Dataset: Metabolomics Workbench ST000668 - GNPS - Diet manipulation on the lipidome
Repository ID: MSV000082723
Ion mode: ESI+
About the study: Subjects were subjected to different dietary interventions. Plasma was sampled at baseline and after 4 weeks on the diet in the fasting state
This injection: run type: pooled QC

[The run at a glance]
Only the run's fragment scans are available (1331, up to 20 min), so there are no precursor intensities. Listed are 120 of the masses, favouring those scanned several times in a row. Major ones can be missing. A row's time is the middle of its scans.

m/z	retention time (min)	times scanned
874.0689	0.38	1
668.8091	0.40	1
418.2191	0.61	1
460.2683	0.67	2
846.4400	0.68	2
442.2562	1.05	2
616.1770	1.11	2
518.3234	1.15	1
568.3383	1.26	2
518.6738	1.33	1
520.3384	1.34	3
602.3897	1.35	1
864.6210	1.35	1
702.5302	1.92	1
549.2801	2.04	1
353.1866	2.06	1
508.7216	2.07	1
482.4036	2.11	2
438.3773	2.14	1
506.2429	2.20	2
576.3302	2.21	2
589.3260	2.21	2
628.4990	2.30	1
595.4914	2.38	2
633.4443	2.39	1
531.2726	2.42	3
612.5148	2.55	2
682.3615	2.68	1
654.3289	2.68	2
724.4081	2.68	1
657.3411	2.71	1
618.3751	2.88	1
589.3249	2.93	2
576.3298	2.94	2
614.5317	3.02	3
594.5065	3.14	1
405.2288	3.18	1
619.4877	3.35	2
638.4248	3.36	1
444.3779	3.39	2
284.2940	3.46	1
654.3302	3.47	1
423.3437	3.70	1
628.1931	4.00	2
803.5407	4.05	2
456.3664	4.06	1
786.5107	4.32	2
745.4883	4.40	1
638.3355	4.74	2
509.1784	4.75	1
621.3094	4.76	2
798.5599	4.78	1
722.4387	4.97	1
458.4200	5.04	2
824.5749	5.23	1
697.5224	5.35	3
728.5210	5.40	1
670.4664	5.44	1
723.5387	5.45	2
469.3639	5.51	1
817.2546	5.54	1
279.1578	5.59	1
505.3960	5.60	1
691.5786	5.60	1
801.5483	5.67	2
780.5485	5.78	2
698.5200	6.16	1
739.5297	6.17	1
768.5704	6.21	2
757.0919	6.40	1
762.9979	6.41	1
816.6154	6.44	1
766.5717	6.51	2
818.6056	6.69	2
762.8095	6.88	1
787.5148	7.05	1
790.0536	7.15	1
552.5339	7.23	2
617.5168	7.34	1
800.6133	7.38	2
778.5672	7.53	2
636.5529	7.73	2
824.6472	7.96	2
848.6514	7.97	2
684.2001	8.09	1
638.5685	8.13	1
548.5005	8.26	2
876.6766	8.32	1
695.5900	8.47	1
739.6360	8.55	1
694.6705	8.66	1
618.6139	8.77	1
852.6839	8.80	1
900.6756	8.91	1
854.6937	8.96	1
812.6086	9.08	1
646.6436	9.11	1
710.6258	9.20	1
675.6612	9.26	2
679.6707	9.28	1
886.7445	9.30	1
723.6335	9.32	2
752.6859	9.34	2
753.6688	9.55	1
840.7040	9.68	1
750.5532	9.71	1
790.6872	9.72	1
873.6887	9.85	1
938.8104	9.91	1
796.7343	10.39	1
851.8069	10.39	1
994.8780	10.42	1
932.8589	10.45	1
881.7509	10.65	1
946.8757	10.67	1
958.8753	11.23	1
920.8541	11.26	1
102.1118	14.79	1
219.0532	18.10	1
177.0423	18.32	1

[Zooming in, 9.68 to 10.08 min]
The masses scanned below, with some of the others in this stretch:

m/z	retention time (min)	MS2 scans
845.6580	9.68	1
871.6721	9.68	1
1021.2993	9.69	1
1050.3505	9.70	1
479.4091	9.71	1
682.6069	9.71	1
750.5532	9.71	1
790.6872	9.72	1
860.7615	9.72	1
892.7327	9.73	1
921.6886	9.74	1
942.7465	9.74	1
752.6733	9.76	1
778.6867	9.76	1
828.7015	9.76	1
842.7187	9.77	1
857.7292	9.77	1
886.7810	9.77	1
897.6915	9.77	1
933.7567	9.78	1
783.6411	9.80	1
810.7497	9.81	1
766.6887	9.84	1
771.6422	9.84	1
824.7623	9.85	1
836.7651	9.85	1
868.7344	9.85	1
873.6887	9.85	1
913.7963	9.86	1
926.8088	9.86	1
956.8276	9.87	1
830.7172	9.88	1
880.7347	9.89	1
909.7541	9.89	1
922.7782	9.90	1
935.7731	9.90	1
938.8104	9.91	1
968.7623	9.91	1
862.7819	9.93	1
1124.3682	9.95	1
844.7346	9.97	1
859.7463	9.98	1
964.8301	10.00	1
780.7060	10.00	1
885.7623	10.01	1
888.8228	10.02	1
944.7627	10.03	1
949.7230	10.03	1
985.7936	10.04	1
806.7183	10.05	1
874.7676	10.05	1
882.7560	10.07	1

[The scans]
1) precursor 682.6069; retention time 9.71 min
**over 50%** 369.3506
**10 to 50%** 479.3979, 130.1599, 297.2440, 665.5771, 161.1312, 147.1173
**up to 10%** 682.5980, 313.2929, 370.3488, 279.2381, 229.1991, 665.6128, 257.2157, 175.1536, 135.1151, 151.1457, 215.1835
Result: The ion is C45H80NO3+. Estimated probability 1.00. Class: Steroids and steroid derivatives.
Peaks: m/z 147.1173 C11H15+ | m/z 161.1312 C12H17+ | m/z 297.2440 C18H33O3+ | m/z 369.3506 C27H45+ | m/z 370.3488 C26H44N+

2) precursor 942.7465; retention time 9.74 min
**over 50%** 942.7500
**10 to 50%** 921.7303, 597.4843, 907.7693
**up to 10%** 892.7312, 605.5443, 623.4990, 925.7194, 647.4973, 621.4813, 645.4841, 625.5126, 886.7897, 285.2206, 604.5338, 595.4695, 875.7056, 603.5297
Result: Best ion formula, uncertain: C61H100NO6+.

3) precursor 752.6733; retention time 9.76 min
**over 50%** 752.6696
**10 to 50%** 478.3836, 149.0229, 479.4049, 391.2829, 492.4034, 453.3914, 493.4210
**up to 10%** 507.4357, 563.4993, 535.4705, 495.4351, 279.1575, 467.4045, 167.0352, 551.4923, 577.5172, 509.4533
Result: [M+NH4]+ of TG 43:1, C46H86O6 (rule-based lipid annotation).
Peaks: m/z 149.0229 C8H5O3+ | m/z 279.1575 C16H23O4+ | m/z 391.2829 C24H39O4+ | m/z 453.3914 C28H53O4+ | m/z 509.4533 C32H61O4+ | m/z 535.4705 C34H63O4+ | m/z 563.4993 C36H67O4+ | m/z 577.5172 C37H69O4+ | m/z 752.6696 C46H90NO6+ (precursor)

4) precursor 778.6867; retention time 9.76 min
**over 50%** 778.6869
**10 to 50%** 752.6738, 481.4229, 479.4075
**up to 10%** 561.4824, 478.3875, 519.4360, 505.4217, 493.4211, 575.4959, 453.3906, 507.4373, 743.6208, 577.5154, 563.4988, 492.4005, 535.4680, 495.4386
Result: The ion is C48H92NO6+. Estimated probability 1.00. Class: Glycerolipids.
Peaks: m/z 453.3906 C28H53O4+ | m/z 478.3875 C29H52NO4+ | m/z 479.4075 C30H55O4+ | m/z 481.4229 C30H57O4+ | m/z 495.4386 C31H59O4+ | m/z 505.4217 C32H57O4+ | m/z 507.4373 C32H59O4+ | m/z 535.4680 C34H63O4+ | m/z 577.5154 C37H69O4+ | m/z 752.6738 C46H90NO6+ | m/z 778.6869 C48H92NO6+ (precursor)

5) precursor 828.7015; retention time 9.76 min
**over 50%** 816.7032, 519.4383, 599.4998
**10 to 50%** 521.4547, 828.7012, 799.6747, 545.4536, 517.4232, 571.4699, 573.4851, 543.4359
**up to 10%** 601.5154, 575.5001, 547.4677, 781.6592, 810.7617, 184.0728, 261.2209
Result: Best ion formula, uncertain: C52H94NO6+. Estimated probability 0.80. Class: Glycerolipids.
Peaks: m/z 517.4232 C33H57O4+ | m/z 519.4383 C33H59O4+ | m/z 521.4547 C33H61O4+ | m/z 545.4536 C35H61O4+ | m/z 571.4699 C37H63O4+ | m/z 573.4851 C37H65O4+ | m/z 575.5001 C37H67O4+ | m/z 599.4998 C39H67O4+ | m/z 601.5154 C39H69O4+ | m/z 799.6747 C51H91O6+ | m/z 828.7012 C52H94NO6+ (precursor)

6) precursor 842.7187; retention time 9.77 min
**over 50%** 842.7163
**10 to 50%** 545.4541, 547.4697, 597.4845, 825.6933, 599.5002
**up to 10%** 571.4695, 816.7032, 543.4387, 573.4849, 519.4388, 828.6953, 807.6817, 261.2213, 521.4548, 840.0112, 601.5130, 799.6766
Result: Lipid: TG 50:5 (C53H92O6, [M+NH4]+).
Peaks: m/z 261.2213 C18H29O+ | m/z 519.4388 C33H59O4+ | m/z 521.4548 C33H61O4+ | m/z 543.4387 C35H59O4+ | m/z 545.4541 C35H61O4+ | m/z 547.4697 C35H63O4+ | m/z 571.4695 C37H63O4+ | m/z 573.4849 C37H65O4+ | m/z 597.4845 C39H65O4+ | m/z 599.5002 C39H67O4+ | m/z 807.6817 C53H91O5+ | m/z 816.7032 C51H94NO6+ | m/z 825.6933 C53H93O6+ | m/z 842.7163 C53H96NO6+ (precursor)

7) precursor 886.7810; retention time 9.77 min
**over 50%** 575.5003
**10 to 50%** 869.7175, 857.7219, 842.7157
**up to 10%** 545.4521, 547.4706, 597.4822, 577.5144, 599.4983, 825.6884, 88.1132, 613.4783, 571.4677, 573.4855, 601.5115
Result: Ion C56H104NO6+, likely [M+NH4]+ of C56H100O6; structure open. Estimated probability 0.92. Class: Glycerolipids. This scan alone may not settle the call.
Peaks: m/z 545.4521 C35H61O4+ | m/z 547.4706 C35H63O4+ | m/z 575.5003 C37H67O4+

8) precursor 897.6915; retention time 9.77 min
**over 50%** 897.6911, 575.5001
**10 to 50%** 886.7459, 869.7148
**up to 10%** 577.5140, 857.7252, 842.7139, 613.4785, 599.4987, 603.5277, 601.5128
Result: Best ion formula, uncertain: C57H94NaO6+.
Peaks: m/z 577.5140 C35H70NaO4+ | m/z 897.6911 C57H94NaO6+ (precursor)

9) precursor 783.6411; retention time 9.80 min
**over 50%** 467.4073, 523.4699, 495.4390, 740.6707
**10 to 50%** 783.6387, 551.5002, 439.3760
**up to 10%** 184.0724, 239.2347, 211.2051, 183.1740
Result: Best ion formula, uncertain: C48H88NaO6+.

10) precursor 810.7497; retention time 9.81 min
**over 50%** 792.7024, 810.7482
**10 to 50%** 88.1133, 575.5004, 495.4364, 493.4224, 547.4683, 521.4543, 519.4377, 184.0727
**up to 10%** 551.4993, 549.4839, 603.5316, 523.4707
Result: Best ion formula, uncertain: C50H100NO6+. Some main peaks are unassigned, so the spectrum may be mixed.

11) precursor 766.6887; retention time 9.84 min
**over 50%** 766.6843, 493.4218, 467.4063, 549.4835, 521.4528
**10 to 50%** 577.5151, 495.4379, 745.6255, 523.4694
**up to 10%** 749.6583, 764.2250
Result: triacylglycerol; TG 44:1; C47H88O6; [M+NH4]+. Sum composition; the individual chains are not resolved.
Peaks: m/z 467.4063 C29H55O4+ | m/z 493.4218 C31H57O4+ | m/z 495.4379 C31H59O4+ | m/z 521.4528 C33H61O4+ | m/z 523.4694 C33H63O4+ | m/z 549.4835 C35H65O4+ | m/z 577.5151 C37H69O4+ | m/z 766.6843 C47H92NO6+ (precursor)

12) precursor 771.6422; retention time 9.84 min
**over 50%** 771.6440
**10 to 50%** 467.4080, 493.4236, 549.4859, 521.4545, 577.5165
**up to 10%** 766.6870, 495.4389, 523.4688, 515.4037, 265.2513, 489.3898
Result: Elutes with scan 11, and the two masses fit one molecule, C47H88O6, as [M+NH4]+ there and [M+Na]+ here. That would make the ion C47H88NaO6+.

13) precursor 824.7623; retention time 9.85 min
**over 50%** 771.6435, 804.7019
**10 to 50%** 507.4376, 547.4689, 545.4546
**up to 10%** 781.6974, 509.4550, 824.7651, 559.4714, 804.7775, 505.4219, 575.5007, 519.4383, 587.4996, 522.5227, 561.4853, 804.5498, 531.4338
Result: Best ion formula, uncertain: C51H102NO6+. This scan alone may not settle the call. Some main peaks are unassigned, so the spectrum may be mixed.

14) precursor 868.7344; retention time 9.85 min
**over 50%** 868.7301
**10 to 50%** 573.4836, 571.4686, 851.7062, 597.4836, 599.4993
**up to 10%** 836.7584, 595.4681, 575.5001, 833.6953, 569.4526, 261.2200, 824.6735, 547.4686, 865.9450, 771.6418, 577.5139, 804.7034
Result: Lipid: TG 52:6 (C55H94O6, [M+NH4]+).
Peaks: m/z 261.2200 C18H29O+ | m/z 547.4686 C35H63O4+ | m/z 569.4526 C37H61O4+ | m/z 571.4686 C37H63O4+ | m/z 573.4836 C37H65O4+ | m/z 575.5001 C37H67O4+ | m/z 595.4681 C39H63O4+ | m/z 597.4836 C39H65O4+ | m/z 599.4993 C39H67O4+ | m/z 804.7034 C50H94NO6+ | m/z 824.6735 C52H90NO6+ | m/z 833.6953 C55H93O5+ | m/z 851.7062 C55H95O6+ | m/z 868.7301 C55H98NO6+ (precursor)

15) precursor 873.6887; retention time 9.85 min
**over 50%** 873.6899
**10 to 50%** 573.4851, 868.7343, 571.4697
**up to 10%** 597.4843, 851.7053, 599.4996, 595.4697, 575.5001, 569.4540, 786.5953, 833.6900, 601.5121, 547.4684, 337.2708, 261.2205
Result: Elutes with scan 14, and the two masses fit one molecule, C55H94O6, as [M+NH4]+ there and [M+Na]+ here. That would make the ion C55H94NaO6+.
Peaks: m/z 601.5121 C37H70NaO4+ | m/z 873.6899 C55H94NaO6+ (precursor)

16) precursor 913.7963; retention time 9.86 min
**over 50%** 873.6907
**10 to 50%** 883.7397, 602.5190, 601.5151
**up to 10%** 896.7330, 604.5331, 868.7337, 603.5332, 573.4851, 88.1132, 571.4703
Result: Best ion formula, uncertain: C58H106NO6+. The selected precursor is its M+1 isotope peak.

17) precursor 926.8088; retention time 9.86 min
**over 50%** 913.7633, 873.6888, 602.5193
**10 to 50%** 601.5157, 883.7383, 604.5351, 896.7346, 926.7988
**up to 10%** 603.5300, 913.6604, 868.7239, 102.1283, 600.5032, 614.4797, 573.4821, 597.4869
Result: Best ion formula, uncertain: C59H108NO6+. Some main peaks are unassigned, so the spectrum may be mixed.

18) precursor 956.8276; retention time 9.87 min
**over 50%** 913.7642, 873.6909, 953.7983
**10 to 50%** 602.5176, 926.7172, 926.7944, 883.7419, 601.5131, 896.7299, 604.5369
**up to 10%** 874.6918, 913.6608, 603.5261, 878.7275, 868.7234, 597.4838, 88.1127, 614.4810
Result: Best ion formula, uncertain: C60H110NO7+. Another ion of the same compound would help confirm this.

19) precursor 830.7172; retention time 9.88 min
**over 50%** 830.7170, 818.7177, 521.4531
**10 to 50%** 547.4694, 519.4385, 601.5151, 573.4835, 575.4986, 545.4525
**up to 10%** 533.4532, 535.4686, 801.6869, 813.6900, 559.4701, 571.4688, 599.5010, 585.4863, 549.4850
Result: The ion is C52H96NO6+. Estimated probability 0.98. Class: Glycerolipids.
Peaks: m/z 519.4385 C33H59O4+ | m/z 521.4531 C33H61O4+ | m/z 533.4532 C34H61O4+ | m/z 535.4686 C34H63O4+ | m/z 545.4525 C35H61O4+ | m/z 547.4694 C35H63O4+ | m/z 559.4701 C36H63O4+ | m/z 571.4688 C37H63O4+ | m/z 573.4835 C37H65O4+ | m/z 599.5010 C39H67O4+ | m/z 601.5151 C39H69O4+ | m/z 830.7170 C52H96NO6+ (precursor)

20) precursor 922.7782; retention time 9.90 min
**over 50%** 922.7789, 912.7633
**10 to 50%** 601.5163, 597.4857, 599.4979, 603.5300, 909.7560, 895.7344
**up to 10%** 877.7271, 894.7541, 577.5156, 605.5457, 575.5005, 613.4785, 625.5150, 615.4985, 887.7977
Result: Lipid: TG 56:7 (C59H100O6, [M+NH4]+).
Peaks: m/z 577.5156 C37H69O4+ | m/z 597.4857 C39H65O4+ | m/z 601.5163 C39H69O4+ | m/z 603.5300 C39H71O4+ | m/z 605.5457 C39H73O4+ | m/z 877.7271 C57H97O6+ | m/z 894.7541 C57H100NO6+ | m/z 922.7789 C59H104NO6+ (precursor)

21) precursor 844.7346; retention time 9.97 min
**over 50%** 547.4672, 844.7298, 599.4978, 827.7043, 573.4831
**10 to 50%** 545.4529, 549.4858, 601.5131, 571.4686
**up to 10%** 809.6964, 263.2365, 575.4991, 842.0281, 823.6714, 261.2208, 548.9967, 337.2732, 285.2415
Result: The ion is best explained as C53H98NO6+.
Peaks: m/z 263.2365 C18H31O+ | m/z 545.4529 C35H61O4+ | m/z 549.4858 C35H65O4+ | m/z 571.4686 C37H63O4+ | m/z 575.4991 C37H67O4+ | m/z 809.6964 C53H93O5+ | m/z 844.7298 C53H98NO6+ (precursor)

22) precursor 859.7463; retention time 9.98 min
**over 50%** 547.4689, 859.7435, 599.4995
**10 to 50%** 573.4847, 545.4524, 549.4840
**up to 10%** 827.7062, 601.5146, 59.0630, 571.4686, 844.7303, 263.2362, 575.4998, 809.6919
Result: The ion is C53H99N2O6+. Another ion of the same compound would help confirm this. Estimated probability 0.92.

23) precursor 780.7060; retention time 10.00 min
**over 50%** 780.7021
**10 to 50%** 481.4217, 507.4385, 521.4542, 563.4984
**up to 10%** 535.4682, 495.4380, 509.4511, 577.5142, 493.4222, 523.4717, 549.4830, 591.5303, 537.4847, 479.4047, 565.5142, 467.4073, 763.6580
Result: Level 3: TG 45:1 | C48H90O6 | [M+NH4]+.
Peaks: m/z 467.4073 C29H55O4+ | m/z 481.4217 C30H57O4+ | m/z 493.4222 C31H57O4+ | m/z 495.4380 C31H59O4+ | m/z 507.4385 C32H59O4+ | m/z 521.4542 C33H61O4+ | m/z 523.4717 C33H63O4+ | m/z 535.4682 C34H63O4+ | m/z 537.4847 C34H65O4+ | m/z 591.5303 C38H71O4+ | m/z 780.7021 C48H94NO6+ (precursor)

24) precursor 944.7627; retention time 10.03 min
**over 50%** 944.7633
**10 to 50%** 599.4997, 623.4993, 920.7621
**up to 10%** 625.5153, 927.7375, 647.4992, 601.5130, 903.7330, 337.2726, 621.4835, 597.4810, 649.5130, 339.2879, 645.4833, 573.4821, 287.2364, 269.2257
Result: triacylglycerol; TG 58:10; C61H98O6; [M+NH4]+.
Peaks: m/z 269.2257 C20H29+ | m/z 287.2364 C20H31O+ | m/z 337.2726 C21H37O3+ | m/z 339.2879 C21H39O3+ | m/z 599.4997 C39H67O4+ | m/z 621.4835 C41H65O4+ | m/z 623.4993 C41H67O4+ | m/z 625.5153 C41H69O4+ | m/z 645.4833 C43H65O4+ | m/z 647.4992 C43H67O4+ | m/z 903.7330 C58H97NO6+• | m/z 927.7375 C61H99O6+ | m/z 944.7633 C61H102NO6+ (precursor)

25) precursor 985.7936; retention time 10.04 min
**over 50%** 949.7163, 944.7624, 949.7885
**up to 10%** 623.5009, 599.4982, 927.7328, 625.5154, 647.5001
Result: Best ion formula, uncertain: C63H105N2O6+. Another ion of the same compound would help confirm this.

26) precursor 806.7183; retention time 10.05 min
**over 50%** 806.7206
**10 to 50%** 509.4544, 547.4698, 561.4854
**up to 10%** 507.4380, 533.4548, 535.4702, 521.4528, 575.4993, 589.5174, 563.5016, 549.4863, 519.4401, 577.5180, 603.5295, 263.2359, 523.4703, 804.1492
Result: Lipid: TG 47:2 (C50H92O6, [M+NH4]+).
Peaks: m/z 263.2359 C18H31O+ | m/z 507.4380 C32H59O4+ | m/z 509.4544 C32H61O4+ | m/z 519.4401 C33H59O4+ | m/z 521.4528 C33H61O4+ | m/z 523.4703 C33H63O4+ | m/z 533.4548 C34H61O4+ | m/z 535.4702 C34H63O4+ | m/z 547.4698 C35H63O4+ | m/z 549.4863 C35H65O4+ | m/z 561.4854 C36H65O4+ | m/z 563.5016 C36H67O4+ | m/z 575.4993 C37H67O4+ | m/z 577.5180 C37H69O4+ | m/z 589.5174 C38H69O4+ | m/z 806.7206 C50H96NO6+ (precursor)

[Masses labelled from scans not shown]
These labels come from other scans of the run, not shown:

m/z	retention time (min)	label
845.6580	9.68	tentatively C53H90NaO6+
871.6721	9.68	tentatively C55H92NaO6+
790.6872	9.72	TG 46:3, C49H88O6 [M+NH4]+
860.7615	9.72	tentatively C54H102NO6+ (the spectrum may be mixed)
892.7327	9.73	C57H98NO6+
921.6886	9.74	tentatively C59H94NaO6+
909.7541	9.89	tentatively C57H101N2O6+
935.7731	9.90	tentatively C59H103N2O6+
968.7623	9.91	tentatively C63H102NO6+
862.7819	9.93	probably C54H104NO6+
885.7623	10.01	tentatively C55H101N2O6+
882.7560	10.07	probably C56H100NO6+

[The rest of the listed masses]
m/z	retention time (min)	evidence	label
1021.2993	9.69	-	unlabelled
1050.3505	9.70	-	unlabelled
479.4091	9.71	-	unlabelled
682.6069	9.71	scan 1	C45H80NO3+
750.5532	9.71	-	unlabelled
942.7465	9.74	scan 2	tentatively C61H100NO6+
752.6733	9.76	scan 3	TG 43:1, C46H86O6 [M+NH4]+
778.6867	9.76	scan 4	C48H92NO6+
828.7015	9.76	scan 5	tentatively C52H94NO6+
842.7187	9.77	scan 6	TG 50:5, C53H92O6 [M+NH4]+
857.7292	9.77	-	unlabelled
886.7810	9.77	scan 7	probably C56H100O6 [M+NH4]+
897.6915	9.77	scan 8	tentatively C57H94NaO6+
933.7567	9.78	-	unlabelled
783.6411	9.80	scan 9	tentatively C48H88NaO6+
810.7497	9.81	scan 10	tentatively C50H100NO6+ (the spectrum may be mixed)
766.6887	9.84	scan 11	TG 44:1, C47H88O6 [M+NH4]+
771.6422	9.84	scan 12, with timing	probably [M+Na]+ of the molecule that gives 766.6887 (TG 44:1)
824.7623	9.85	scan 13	tentatively C51H102NO6+ (the spectrum may be mixed)
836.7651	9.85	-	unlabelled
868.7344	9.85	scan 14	TG 52:6, C55H94O6 [M+NH4]+
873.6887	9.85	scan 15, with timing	probably [M+Na]+ of the molecule that gives 868.7344 (TG 52:6)
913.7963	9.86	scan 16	perhaps an isotope peak of C58H106NO6+
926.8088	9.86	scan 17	tentatively C59H108NO6+ (the spectrum may be mixed)
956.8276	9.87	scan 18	tentatively C60H110NO7+
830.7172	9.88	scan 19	C52H96NO6+
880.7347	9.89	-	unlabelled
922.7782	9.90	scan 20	TG 56:7, C59H100O6 [M+NH4]+
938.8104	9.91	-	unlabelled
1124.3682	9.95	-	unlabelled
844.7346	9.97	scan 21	C53H98NO6+
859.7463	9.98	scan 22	probably C53H99N2O6+
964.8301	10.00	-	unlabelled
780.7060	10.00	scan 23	TG 45:1, C48H90O6 [M+NH4]+
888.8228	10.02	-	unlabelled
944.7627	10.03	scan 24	TG 58:10, C61H98O6 [M+NH4]+
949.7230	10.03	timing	probably [M+Na]+ of the molecule that gives 944.7627 (TG 58:10)
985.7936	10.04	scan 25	tentatively C63H105N2O6+
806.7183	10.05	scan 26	TG 47:2, C50H92O6 [M+NH4]+
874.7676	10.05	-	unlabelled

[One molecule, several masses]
- At 9.84 min, 2 masses probably come from one molecule, TG 44:1 (C47H88O6): 766.6887 [M+NH4]+ and 771.6422 [M+Na]+.
- At 9.85 min, 2 masses probably come from one molecule, TG 52:6 (C55H94O6): 868.7344 [M+NH4]+ and 873.6887 [M+Na]+.
- At 10.03 min, 2 masses probably come from one molecule, TG 58:10 (C61H98O6): 944.7627 [M+NH4]+ and 949.7230 [M+Na]+.